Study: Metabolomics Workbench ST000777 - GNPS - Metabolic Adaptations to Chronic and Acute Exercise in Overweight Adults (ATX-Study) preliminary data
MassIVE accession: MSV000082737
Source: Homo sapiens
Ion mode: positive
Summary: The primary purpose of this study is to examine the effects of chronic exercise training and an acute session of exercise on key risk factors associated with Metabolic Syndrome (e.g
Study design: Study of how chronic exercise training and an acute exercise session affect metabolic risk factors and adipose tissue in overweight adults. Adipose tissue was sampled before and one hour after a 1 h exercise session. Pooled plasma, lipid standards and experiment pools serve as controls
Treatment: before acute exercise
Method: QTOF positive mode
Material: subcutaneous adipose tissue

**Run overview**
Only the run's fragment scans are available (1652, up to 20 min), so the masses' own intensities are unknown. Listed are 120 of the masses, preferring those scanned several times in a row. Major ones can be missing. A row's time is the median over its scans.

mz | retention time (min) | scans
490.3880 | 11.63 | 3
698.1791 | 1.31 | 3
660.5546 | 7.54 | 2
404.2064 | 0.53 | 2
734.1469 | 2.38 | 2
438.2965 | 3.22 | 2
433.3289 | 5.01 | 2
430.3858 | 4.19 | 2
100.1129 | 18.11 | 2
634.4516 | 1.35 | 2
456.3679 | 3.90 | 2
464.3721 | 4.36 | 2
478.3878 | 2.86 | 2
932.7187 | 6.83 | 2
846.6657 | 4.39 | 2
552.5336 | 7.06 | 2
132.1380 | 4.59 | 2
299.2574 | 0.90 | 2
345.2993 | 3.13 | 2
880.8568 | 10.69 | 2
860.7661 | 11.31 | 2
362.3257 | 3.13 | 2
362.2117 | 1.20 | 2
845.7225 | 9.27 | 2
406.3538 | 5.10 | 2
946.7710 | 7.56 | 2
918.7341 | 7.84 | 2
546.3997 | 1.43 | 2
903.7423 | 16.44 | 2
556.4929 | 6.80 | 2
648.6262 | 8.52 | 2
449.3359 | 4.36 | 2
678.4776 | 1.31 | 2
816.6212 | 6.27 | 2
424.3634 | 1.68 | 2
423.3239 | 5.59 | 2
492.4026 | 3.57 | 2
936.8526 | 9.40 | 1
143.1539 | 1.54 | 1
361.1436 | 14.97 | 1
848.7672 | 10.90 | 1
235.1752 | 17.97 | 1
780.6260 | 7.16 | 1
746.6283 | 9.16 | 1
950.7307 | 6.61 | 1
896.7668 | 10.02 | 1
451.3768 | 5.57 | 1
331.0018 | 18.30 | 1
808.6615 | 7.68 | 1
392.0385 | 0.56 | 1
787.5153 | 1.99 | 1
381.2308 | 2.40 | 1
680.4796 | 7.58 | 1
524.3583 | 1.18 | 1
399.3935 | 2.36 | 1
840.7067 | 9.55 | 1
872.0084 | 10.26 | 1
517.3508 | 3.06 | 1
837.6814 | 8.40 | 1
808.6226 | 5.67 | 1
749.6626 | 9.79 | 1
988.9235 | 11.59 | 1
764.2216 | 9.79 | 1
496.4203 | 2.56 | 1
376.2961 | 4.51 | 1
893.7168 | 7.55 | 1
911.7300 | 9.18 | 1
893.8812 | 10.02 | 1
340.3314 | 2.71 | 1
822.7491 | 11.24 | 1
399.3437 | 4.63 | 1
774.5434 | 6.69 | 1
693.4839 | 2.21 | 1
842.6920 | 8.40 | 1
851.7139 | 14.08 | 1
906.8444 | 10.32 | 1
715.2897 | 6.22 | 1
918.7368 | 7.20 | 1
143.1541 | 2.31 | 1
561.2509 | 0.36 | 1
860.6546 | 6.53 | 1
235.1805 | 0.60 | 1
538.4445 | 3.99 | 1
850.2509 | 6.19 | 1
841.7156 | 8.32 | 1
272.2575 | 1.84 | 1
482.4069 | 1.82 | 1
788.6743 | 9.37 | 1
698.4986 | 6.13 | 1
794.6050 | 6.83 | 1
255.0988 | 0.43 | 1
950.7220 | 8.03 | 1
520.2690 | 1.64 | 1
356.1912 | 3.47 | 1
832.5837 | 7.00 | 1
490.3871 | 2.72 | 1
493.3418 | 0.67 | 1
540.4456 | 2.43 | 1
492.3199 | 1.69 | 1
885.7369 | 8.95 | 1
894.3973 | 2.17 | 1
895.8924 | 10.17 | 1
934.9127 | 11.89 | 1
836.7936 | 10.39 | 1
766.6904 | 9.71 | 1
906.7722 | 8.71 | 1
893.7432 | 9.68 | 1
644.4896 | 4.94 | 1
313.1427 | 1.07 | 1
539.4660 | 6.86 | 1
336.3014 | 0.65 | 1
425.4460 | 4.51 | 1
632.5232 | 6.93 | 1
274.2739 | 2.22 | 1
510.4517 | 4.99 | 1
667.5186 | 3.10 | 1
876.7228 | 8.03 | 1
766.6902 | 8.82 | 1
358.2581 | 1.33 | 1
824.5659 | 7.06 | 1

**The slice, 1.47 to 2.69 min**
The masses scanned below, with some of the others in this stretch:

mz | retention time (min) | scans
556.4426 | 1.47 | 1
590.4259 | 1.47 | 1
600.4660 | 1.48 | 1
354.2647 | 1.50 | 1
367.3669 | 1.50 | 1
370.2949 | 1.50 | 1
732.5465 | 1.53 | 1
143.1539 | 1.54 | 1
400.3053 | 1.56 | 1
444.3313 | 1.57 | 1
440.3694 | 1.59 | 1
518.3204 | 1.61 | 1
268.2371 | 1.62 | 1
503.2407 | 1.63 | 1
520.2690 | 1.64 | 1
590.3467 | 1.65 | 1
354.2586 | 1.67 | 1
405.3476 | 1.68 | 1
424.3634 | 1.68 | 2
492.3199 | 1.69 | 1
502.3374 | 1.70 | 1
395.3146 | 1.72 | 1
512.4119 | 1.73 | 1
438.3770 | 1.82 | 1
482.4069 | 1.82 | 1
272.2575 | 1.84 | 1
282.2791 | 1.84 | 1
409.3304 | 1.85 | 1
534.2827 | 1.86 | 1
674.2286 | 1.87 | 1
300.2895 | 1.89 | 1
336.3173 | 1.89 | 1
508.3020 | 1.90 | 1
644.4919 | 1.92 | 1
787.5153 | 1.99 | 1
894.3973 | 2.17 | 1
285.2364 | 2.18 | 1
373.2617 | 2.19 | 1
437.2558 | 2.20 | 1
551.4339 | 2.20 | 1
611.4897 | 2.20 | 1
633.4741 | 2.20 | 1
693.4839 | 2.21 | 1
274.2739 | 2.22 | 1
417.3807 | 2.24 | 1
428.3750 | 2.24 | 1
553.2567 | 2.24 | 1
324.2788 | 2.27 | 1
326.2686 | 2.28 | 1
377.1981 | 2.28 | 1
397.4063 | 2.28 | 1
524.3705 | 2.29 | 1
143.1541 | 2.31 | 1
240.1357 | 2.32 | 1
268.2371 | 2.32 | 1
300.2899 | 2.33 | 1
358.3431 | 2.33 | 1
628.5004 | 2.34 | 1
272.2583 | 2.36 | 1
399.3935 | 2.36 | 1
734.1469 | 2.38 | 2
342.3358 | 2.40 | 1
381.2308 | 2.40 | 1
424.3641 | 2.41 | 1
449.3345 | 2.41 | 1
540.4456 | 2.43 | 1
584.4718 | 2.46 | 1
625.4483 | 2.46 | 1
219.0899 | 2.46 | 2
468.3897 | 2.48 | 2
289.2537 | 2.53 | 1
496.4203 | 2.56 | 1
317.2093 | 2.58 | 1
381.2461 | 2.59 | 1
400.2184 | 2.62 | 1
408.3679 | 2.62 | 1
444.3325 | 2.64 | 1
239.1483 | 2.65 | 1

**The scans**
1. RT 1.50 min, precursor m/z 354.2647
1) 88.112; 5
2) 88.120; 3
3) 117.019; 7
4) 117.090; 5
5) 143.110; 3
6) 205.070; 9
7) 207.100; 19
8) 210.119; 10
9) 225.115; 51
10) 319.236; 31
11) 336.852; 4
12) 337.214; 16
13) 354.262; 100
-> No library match. No formula scored well. Low-mass fragments fit 117.019 C4H5O4+, 88.112 C5H14N+.

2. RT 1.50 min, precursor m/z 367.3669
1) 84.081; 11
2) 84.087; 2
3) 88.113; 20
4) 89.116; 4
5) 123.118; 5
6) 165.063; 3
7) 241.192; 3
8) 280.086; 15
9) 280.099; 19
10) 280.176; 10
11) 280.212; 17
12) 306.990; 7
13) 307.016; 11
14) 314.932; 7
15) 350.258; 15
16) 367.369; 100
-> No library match. No formula scored well. Low-mass fragments fit 88.113 C5H14N+, 84.081 C5H10N+.

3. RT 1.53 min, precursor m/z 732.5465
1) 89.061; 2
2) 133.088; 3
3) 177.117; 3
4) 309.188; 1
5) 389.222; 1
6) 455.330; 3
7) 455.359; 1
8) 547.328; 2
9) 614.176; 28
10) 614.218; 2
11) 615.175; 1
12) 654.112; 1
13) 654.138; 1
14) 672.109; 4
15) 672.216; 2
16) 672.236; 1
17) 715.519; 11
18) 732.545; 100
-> Best ion formula, uncertain: C36H78NO13+. This spectrum alone may not be enough to confirm it.

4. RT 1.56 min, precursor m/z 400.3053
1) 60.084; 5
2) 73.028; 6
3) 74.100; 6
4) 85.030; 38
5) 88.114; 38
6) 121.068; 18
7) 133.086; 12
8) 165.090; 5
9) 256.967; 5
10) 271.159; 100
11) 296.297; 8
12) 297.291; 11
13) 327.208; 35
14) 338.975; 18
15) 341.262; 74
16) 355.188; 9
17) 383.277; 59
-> Best ion formula, uncertain: C22H42NO5+. A better scan would help confirm this.

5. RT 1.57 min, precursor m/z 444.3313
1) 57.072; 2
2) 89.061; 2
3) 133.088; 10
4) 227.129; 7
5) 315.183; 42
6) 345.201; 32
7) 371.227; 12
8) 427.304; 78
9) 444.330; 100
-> Best ion formula, uncertain: C24H46NO6+. This spectrum alone may not be enough to confirm it. Estimated probability 0.64.
Peak assignments: 444.330 = C24H46NO6+ (precursor) | 427.304 = C24H43O6+ (loss of NH3) | 227.129 = C12H19O4+
Candidates for C24H42O6 [M+NH4]+, with the chance of each: CC(C)(C)CC(C)(C)c1ccc(OCCOCCOCCOCCOCCO)cc1 (0.39) | not listed (0.61)

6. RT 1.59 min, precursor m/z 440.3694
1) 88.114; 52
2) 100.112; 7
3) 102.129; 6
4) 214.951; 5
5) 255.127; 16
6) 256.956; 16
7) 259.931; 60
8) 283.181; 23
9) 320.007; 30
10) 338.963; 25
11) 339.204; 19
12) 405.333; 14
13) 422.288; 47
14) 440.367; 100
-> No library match. No formula scored well. Mass differences fit H2O + NH3 to 405.333. Low-mass fragments fit 102.129 C6H16N+, 100.112 C6H14N+.

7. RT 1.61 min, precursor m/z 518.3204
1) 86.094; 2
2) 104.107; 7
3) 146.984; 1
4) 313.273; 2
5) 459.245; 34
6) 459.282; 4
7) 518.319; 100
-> LPC 16:0, C24H50NO7P, [M+Na]+ (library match). Belongs to lysophosphatidylcholine.
Peak assignments: 518.319 = C24H50NNaO7P+ (precursor) | 313.273 = C19H37O3+ | 146.984 = C4H4O4P+ | 104.107 = C5H14NO+

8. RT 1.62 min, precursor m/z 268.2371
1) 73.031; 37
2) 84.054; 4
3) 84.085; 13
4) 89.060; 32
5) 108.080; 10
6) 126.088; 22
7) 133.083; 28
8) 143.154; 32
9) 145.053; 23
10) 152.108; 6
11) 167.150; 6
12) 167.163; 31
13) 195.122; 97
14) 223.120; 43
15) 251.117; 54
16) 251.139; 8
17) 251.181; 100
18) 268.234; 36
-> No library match. No formula scored well. Low-mass fragments fit 143.154 C8H19N2+, 108.080 C7H10N+.

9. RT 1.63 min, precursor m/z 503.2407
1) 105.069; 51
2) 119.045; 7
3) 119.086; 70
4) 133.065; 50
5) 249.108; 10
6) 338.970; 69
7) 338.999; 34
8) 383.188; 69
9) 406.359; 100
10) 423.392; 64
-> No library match. No formula scored well. Low-mass fragments fit 119.086 C9H11+, 105.069 C8H9+.

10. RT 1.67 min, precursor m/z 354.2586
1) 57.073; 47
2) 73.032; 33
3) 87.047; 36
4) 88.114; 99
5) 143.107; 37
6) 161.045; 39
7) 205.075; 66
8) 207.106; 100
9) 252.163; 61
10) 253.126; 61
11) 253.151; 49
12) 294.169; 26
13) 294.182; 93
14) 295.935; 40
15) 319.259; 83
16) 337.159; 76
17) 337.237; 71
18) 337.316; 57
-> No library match. No formula scored well. Low-mass fragments fit 143.107 C8H15O2+.

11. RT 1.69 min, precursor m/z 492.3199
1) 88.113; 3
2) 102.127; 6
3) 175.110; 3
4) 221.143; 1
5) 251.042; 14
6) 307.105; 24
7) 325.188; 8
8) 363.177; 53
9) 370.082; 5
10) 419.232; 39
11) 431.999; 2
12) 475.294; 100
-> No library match. Tentative formulas, best first: C31H40F2N3+ 0.35. Mass differences fit NH3 to 475.294. Low-mass fragments fit 102.127 C6H16N+.

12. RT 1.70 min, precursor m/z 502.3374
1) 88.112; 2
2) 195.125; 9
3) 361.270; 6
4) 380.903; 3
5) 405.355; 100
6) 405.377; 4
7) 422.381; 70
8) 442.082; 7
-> Tentatively CCCCCCCCCCCCCCCOCCOCCOCCOCCOS(=O)(=O)O or a related isomer (C23H48O8S, [M+NH4]+). Estimated probability 0.59. Class: Organic sulfuric acids and derivatives.
Peak assignments: 405.355 = C23H49O5+ (loss of H3NO3S)

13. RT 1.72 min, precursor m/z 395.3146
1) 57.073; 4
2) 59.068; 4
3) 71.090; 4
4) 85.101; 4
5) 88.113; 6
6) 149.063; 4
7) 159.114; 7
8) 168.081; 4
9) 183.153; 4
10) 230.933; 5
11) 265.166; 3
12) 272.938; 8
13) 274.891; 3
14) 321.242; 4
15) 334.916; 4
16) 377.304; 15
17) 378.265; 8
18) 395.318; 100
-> Best ion formula, uncertain: C24H43O4+.

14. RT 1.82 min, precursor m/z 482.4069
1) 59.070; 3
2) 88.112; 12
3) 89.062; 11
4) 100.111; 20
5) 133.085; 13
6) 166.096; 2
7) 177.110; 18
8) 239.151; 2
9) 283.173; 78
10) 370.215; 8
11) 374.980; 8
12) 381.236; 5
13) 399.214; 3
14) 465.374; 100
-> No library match. No formula scored well. Low-mass fragments fit 100.111 C6H14N+, 88.112 C5H14N+.

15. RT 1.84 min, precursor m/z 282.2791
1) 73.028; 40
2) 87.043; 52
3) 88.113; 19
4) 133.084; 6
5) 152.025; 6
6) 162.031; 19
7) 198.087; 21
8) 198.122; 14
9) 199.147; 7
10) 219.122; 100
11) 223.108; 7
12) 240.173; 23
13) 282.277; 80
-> Best ion formula, uncertain: C18H36NO+. Another ion of the same compound would help confirm this.

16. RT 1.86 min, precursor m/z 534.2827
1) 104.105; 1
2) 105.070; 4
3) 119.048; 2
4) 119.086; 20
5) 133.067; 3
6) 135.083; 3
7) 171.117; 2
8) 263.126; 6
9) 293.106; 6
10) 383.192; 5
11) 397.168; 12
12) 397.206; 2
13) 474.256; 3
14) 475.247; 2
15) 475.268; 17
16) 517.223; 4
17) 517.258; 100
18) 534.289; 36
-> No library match. Tentative formulas, best first: C30H39F3NO4+ 0.15. Mass differences fit NH3 to 517.258. Low-mass fragments fit 119.086 C9H11+.

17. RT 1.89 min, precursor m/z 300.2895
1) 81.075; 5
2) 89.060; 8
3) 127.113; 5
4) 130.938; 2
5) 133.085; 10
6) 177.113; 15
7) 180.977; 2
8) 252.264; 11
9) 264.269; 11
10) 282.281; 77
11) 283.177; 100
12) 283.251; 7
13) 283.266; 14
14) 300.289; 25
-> Likely formula C18H37NO2 ([M+H]+, ion C18H38NO2+).

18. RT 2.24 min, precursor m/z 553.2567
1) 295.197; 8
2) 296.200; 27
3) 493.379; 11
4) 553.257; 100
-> Best ion formula, uncertain: C33H38NaO6+. Another ion of the same compound would help confirm this. Estimated probability 0.62.
Peak assignments: 553.257 = C33H38NaO6+ (precursor) | 296.200 = C17H28O4+•

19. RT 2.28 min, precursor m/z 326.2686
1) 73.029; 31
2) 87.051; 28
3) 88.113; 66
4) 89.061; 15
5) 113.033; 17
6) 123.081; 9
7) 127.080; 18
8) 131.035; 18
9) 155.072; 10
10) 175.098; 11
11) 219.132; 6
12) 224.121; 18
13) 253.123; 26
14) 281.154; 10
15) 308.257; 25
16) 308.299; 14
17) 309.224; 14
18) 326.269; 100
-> Best ion formula, uncertain: C19H36NO3+.

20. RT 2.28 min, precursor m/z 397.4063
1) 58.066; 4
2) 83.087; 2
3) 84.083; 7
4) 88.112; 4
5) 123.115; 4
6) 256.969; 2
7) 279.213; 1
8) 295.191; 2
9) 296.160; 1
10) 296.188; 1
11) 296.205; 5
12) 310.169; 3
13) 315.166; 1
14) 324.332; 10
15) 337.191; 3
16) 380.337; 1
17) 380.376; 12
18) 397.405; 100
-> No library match. No formula scored well. Low-mass fragments fit 88.112 C5H14N+, 58.066 C3H8N+.

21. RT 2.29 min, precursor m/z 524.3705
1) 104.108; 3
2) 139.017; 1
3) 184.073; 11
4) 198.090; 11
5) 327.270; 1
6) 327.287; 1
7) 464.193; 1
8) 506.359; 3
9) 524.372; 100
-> lysophosphatidylcholine; LPC 18:0; C26H54NO7P; [M+H]+.
Peak assignments: 524.372 = C26H55NO7P+ (precursor) | 506.359 = C26H53NO6P+ (loss of H2O) | 327.270 = C23H35O+ | 184.073 = C5H15NO4P+

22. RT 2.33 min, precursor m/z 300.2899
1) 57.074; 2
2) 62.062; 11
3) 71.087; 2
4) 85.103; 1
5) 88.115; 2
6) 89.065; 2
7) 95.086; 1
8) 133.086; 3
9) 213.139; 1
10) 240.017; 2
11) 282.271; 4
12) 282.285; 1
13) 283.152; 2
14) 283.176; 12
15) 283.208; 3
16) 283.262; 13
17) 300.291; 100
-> Best ion formula, uncertain: C18H38NO2+. A better scan would help confirm this.

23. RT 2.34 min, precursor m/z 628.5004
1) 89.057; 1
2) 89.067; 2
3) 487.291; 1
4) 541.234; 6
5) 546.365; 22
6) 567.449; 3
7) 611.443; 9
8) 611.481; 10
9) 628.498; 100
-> Best ion formula, uncertain: C32H70NO10+. A better scan would help confirm this.

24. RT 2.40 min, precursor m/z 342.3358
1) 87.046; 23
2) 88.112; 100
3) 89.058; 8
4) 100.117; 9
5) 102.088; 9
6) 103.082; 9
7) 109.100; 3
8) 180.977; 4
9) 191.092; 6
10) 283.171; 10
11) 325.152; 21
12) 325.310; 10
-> Ion formula C21H44NO2+; adduct and structure open. Estimated probability 0.91.
Peak assignments: 325.310 = C21H41O2+ (loss of NH3) | 88.112 = C5H14N+

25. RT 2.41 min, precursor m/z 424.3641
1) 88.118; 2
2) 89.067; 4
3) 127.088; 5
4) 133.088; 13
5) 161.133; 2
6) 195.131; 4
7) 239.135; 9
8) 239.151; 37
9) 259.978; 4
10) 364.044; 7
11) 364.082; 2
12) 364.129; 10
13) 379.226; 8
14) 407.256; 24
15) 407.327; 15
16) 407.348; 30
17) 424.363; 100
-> Best ion formula, uncertain: C22H50NO6+. A better scan would help confirm this.

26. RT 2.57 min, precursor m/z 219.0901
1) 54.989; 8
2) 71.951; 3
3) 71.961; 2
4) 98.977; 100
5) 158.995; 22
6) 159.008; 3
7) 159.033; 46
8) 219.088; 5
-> Likely metal adduct ion. Estimated probability 0.71.

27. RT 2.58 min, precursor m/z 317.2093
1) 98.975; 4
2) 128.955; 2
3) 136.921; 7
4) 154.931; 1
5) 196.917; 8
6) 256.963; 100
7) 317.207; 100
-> Best ion formula, uncertain: C18H30NaO3+. Another ion of the same compound would help confirm this.

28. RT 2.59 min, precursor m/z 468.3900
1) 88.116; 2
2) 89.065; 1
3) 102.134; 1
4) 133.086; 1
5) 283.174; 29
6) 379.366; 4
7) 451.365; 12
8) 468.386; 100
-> Tentatively Hexaethylene glycol monododecyl ether, CCCCCCCCCCCCOCCOCCOCCOCCOCCOCCO or a related isomer (C24H50O7, [M+NH4]+). Estimated probability 0.51. Class: Organooxygen compounds.
Peak assignments: 468.386 = C24H54NO7+ (precursor) | 451.365 = C24H51O7+ (loss of NH3) | 283.174 = C12H27O7+
Candidates for C24H50O7 [M+NH4]+, with the chance of each: Hexaethylene glycol monododecyl ether, CCCCCCCCCCCCOCCOCCOCCOCCOCCOCCO (0.27) | CCCCCCCCCCC(C)OCCOCCOCCOCCOCCOCCO (in silico) (0.04) | CCCCCCCC(CCCC)OCCOCCOCCOCCOCCOCCO (0.03) | not listed (0.66)

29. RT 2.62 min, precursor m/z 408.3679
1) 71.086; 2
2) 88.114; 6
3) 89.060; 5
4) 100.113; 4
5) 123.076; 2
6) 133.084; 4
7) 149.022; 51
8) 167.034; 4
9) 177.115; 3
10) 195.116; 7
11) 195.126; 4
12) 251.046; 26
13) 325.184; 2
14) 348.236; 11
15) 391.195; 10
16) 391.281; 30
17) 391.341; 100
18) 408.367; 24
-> Tentatively 2-[2-[2-(2-tetradecoxyethoxy)ethoxy]ethoxy]ethanol, CCCCCCCCCCCCCCOCCOCCOCCOCCO or a related isomer (C22H46O5, [M+NH4]+).

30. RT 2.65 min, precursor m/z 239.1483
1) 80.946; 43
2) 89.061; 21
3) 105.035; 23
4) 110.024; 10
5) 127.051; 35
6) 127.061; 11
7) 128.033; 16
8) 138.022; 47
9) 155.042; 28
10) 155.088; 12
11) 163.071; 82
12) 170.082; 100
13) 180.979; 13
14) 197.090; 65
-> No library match. No formula scored well.

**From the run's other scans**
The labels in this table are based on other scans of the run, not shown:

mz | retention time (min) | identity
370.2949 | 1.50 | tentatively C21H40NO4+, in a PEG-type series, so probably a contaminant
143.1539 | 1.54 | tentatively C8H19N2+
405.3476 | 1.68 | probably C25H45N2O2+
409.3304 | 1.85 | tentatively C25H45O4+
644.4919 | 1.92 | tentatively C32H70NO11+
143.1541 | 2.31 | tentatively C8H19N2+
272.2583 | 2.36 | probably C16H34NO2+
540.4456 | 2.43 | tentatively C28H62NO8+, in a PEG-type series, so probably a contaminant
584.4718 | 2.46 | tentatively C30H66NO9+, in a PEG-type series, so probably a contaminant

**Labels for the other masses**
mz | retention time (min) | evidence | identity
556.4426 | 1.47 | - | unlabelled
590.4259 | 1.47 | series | probably an ethoxylated polymer, in a series with steps of C2H4O
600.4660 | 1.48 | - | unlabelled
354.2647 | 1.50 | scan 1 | unlabelled
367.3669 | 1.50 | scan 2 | unlabelled
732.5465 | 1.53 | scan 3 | tentatively C36H78NO13+
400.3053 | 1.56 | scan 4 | tentatively C22H42NO5+, in a PEG-type series, so probably a contaminant
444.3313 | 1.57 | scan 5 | tentatively C24H46NO6+, in a PEG-type series, so probably a contaminant
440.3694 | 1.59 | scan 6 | unlabelled
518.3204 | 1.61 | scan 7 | putatively LPC 16:0, C24H50NO7P [M+Na]+
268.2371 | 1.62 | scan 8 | unlabelled
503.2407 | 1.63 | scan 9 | unlabelled
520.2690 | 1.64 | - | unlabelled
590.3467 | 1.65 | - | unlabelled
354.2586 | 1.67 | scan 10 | unlabelled
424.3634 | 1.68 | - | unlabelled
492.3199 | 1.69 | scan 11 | unlabelled
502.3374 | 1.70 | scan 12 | tentatively CCCCCCCCCCCCCCCOCCOCCOCCOCCOS(=O)(=O)O or an isomer, C23H48O8S [M+NH4]+, usually a lab contaminant
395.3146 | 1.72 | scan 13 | tentatively C24H43O4+
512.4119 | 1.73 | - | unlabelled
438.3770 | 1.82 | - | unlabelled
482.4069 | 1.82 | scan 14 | unlabelled
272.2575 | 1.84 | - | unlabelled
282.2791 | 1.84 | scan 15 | tentatively C18H36NO+
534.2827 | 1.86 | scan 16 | unlabelled
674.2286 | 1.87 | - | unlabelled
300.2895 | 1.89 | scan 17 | probably C18H37NO2 [M+H]+
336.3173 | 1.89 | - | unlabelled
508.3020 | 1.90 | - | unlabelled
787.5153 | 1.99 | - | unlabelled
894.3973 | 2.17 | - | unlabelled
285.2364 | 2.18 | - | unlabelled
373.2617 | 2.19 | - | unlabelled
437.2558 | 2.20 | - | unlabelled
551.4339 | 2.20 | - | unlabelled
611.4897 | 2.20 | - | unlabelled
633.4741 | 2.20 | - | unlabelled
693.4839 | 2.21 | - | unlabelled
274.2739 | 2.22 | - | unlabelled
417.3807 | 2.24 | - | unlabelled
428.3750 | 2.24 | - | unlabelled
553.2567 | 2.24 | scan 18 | tentatively C33H38NaO6+
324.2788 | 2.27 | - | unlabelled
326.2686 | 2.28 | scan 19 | tentatively C19H36NO3+
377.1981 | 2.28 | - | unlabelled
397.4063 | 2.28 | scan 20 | unlabelled
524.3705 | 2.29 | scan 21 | LPC 18:0, C26H54NO7P [M+H]+
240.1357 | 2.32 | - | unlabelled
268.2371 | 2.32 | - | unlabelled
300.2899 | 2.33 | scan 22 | tentatively C18H38NO2+
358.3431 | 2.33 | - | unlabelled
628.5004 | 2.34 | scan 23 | tentatively C32H70NO10+, in a PEG-type series, so probably a contaminant
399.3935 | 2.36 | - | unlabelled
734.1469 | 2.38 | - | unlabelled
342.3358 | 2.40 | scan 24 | C21H44NO2+
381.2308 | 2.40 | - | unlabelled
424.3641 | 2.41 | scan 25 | tentatively C22H50NO6+
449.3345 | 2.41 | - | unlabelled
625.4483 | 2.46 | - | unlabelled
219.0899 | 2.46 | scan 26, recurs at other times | probably a metal adduct ion (perhaps background, or a peak's tail)
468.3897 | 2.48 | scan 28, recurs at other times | tentatively Hexaethylene glycol monododecyl ether or an isomer, C24H50O7 [M+NH4]+, usually a lab contaminant (perhaps background, or a peak's tail)
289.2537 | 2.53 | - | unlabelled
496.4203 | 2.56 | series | probably an ethoxylated polymer, in a series with steps of C2H4O
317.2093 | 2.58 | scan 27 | tentatively C18H30NaO3+
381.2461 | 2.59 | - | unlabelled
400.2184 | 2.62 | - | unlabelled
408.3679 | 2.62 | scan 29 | tentatively 2-[2-[2-(2-tetradecoxyethoxy)ethoxy]ethoxy]ethanol or an isomer, C22H46O5 [M+NH4]+, usually a lab contaminant
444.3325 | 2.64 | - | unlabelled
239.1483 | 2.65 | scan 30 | unlabelled